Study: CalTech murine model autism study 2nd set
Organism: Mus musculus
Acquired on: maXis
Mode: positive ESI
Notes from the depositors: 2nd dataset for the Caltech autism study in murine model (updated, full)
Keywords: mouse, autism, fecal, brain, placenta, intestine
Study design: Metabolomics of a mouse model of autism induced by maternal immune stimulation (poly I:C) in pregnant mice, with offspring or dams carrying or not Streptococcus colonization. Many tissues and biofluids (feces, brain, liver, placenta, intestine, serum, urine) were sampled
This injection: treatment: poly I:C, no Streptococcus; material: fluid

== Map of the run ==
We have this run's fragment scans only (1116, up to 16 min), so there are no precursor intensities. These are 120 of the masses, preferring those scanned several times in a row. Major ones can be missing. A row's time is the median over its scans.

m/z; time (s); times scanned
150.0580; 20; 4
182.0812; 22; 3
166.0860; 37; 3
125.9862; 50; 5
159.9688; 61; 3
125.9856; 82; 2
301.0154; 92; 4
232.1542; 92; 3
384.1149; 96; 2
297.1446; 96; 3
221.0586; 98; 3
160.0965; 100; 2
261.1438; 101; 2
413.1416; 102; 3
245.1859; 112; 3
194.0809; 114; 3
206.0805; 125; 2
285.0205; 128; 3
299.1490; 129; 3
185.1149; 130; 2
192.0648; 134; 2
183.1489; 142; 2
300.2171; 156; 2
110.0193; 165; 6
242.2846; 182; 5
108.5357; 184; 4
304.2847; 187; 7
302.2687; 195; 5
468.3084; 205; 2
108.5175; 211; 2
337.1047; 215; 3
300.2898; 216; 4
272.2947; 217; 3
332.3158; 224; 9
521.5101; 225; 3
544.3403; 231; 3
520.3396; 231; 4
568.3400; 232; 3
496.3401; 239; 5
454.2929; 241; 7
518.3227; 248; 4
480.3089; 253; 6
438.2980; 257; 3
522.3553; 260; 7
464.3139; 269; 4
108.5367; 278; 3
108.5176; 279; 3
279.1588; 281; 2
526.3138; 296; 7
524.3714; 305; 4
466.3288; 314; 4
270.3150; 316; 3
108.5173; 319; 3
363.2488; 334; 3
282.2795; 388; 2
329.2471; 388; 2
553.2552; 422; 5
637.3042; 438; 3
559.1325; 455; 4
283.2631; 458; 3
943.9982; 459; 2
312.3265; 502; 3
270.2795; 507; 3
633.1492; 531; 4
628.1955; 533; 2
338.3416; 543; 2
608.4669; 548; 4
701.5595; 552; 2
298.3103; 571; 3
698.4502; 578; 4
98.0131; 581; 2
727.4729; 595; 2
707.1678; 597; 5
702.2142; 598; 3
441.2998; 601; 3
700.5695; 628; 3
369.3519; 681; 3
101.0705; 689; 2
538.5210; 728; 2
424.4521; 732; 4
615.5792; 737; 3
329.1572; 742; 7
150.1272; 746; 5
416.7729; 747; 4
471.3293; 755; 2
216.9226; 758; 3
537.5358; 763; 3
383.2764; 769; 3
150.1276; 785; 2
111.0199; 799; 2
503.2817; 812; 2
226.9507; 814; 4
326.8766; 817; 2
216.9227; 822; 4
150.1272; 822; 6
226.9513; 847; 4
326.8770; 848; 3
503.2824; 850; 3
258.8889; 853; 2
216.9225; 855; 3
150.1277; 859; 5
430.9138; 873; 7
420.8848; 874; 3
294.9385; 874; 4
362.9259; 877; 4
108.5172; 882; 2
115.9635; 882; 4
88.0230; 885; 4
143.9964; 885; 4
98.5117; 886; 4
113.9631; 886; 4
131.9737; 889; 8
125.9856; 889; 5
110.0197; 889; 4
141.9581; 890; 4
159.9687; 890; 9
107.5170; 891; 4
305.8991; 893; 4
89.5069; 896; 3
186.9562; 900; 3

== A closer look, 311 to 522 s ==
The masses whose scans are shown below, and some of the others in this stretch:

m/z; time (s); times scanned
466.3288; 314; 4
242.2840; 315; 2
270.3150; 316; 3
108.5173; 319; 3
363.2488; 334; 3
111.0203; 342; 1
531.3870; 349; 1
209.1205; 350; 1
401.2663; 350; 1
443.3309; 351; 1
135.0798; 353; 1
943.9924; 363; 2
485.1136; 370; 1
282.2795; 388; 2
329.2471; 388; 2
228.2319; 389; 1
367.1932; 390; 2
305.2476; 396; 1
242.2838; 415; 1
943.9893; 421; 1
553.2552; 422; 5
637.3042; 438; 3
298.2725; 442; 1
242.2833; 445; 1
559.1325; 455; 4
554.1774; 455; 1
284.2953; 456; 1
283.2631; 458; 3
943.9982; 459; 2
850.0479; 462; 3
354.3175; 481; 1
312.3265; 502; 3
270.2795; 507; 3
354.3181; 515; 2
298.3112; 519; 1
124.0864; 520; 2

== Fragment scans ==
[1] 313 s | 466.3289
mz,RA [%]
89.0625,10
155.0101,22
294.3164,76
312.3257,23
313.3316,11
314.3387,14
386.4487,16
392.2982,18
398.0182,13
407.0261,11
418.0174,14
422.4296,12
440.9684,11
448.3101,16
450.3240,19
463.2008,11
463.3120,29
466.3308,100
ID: Tentative composition C23H49NO6P+.

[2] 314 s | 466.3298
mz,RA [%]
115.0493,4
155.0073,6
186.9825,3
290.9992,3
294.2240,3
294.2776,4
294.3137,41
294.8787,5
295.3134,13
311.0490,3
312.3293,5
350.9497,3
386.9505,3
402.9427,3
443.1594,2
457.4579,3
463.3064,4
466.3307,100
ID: Composition C23H49NO6P+; not identified further.

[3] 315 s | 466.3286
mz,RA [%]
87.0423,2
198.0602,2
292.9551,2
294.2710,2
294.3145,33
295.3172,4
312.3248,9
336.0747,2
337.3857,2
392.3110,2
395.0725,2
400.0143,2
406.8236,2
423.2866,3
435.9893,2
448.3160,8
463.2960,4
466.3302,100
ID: A weak lead: LPE O-18:1, C23H48NO6P, [M+H]+. Estimated probability 0.64.
Peak formulas, by exact mass: m/z 466.3302 precursor; m/z 448.3160 C23H47NO5P+ loss of H2O; m/z 423.2866 C21H44O6P+ loss of C2H5N; m/z 312.3248 C20H42NO+; m/z 294.3145 C20H40N+

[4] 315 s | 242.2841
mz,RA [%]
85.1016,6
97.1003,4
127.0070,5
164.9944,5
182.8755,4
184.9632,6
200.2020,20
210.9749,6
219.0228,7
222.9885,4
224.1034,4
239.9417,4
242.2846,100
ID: Tentative composition C16H36N+.

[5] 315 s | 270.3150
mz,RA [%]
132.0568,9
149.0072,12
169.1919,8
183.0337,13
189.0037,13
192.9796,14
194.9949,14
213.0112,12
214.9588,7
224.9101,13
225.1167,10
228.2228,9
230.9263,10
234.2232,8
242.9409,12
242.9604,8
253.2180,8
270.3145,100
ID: Tentative composition C18H40N+. This scan alone may not settle the call. Much of the strong signal is not assigned to this ion.

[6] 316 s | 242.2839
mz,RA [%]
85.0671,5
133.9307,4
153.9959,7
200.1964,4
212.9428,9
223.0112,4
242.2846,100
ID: Tentative composition C16H36N+.

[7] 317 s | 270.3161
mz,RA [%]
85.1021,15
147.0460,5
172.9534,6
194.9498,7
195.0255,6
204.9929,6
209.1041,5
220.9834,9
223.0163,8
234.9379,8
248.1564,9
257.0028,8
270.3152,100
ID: Composition C18H40N+; not identified further.

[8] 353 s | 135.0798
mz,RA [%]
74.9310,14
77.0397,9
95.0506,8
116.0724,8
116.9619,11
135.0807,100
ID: Tentative composition C9H11O+. This scan alone may not settle the call.

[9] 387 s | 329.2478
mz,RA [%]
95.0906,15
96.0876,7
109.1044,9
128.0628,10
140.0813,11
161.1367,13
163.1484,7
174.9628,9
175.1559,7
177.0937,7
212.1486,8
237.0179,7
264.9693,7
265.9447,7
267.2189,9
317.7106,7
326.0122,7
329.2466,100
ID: Tentative composition C22H33O2+.

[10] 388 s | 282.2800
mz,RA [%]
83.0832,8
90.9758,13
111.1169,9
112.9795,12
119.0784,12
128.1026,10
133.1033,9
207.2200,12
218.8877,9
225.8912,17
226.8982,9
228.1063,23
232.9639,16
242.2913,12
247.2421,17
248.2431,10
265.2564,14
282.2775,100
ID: Tentative composition C18H36NO+.

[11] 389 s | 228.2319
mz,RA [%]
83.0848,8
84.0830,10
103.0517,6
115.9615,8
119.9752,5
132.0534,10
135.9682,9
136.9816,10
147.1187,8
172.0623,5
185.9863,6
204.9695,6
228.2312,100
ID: Tentative composition C14H30NO+. This spectrum alone may not be enough to confirm it.

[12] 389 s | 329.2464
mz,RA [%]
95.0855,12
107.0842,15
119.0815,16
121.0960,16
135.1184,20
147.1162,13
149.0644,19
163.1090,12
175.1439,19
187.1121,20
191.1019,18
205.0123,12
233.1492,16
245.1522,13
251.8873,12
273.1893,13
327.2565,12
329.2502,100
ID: Composition C22H33O2+; not identified further. This scan alone may not settle the call. Much of the strong signal is not assigned to this ion.

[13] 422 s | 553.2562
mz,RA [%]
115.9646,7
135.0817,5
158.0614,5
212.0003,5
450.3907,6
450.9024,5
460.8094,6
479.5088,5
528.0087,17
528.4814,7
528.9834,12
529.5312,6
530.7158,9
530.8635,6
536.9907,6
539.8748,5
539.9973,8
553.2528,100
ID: Unknown.

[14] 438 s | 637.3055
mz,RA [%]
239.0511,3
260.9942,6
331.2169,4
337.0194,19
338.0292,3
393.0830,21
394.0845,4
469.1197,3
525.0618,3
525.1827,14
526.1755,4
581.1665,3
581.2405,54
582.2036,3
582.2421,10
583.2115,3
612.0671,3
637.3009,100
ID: Tentative composition C33H51O8P2+. Estimated probability 0.58.
Peak formulas, by exact mass: m/z 637.3009 precursor; m/z 581.2405 C29H43O8P2+ loss of C4H8; m/z 525.1827 C25H35O8P2+; m/z 469.1197 C21H27O8P2+
Possible structures for C33H50O8P2 [M+H]+ (probability): CC(C)(C)c1ccc(OP2(=O)OCC3(CO2)COP(=O)(Oc2ccc(C(C)(C)C)cc2C(C)(C)C)OC3)c(C(C)(C)C)c1: 0.27; none of these: 0.73

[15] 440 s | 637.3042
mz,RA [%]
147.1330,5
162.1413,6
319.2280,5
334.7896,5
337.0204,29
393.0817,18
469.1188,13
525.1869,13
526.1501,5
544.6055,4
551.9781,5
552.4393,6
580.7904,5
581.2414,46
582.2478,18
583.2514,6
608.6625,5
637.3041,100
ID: Mass differences fit C4H8 to 581.2414. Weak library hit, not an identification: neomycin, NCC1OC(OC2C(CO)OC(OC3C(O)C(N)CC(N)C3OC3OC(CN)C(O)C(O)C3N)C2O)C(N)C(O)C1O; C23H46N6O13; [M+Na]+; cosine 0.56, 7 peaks.

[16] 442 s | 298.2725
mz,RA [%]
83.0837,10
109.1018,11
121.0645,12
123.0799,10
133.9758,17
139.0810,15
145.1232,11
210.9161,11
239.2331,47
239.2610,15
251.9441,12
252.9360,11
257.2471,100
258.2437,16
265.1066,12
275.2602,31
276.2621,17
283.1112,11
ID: Composition C18H36NO2+; not identified further. This scan alone may not settle the call.

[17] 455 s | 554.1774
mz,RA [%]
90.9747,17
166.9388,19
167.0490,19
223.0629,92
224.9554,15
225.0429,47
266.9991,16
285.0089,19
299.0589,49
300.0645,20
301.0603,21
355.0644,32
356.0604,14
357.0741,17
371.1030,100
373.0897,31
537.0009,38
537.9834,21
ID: Likely siloxane background ion. This scan alone may not settle the call. Estimated probability 0.93.

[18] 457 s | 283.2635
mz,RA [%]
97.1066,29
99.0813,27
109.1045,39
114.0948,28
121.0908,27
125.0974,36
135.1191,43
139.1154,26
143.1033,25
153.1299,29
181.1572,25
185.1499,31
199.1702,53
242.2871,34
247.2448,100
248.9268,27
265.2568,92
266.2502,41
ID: Unknown.

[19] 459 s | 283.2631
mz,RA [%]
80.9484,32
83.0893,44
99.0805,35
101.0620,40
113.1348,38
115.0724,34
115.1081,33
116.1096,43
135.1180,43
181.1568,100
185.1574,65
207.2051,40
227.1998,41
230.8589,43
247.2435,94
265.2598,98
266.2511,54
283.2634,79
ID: Tentative composition C18H35O2+. Much of the strong signal is not assigned to this ion.

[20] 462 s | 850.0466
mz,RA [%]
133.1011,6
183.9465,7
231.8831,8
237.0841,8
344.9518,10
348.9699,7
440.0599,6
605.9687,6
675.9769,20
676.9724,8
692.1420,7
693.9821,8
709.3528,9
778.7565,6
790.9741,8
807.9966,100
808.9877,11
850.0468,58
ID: Mass differences fit C3H6 to 807.9966.

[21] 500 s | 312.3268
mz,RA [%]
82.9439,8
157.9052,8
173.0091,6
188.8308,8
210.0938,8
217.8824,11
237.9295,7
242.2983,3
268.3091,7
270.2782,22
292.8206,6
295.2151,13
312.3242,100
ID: Tentative composition C20H42NO+.

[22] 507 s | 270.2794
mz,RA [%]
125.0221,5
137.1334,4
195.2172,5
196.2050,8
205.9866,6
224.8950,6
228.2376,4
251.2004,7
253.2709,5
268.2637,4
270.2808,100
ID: Tentative composition C17H36NO+.

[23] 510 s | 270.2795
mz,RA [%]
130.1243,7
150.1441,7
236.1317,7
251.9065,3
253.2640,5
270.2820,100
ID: Tentative composition C17H36NO+.

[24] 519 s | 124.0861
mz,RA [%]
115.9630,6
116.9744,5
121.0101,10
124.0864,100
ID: Tentative composition C6H10N3+. This scan alone may not settle the call.

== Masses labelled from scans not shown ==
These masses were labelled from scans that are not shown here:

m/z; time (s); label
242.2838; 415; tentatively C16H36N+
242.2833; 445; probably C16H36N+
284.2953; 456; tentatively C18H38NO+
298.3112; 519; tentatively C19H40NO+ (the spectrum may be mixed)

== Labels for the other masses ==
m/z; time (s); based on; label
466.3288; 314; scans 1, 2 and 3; tentatively LPE O-18:1, C23H48NO6P [M+H]+
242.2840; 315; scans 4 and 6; tentatively C16H36N+
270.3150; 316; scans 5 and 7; tentatively C18H40N+ (the spectrum may be mixed)
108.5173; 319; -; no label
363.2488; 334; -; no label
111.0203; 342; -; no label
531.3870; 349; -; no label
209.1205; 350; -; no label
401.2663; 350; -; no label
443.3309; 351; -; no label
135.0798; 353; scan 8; tentatively C9H11O+
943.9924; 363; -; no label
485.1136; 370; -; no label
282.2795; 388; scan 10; tentatively C18H36NO+
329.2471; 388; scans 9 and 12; tentatively C22H33O2+
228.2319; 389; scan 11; tentatively C14H30NO+
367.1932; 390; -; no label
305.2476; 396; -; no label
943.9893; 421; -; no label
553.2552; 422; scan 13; no label
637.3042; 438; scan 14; tentatively C33H51O8P2+
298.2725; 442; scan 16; probably C18H36NO2+
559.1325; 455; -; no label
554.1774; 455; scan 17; probably a siloxane background ion
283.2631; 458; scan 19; tentatively C18H35O2+ (the spectrum may be mixed)
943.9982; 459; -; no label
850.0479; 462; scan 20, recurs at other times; no label (perhaps background, or a peak's tail)
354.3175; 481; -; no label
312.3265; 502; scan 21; tentatively C20H42NO+
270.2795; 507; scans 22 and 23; tentatively C17H36NO+
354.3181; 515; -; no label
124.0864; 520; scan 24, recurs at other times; tentatively C6H10N3+ (perhaps background, or a peak's tail)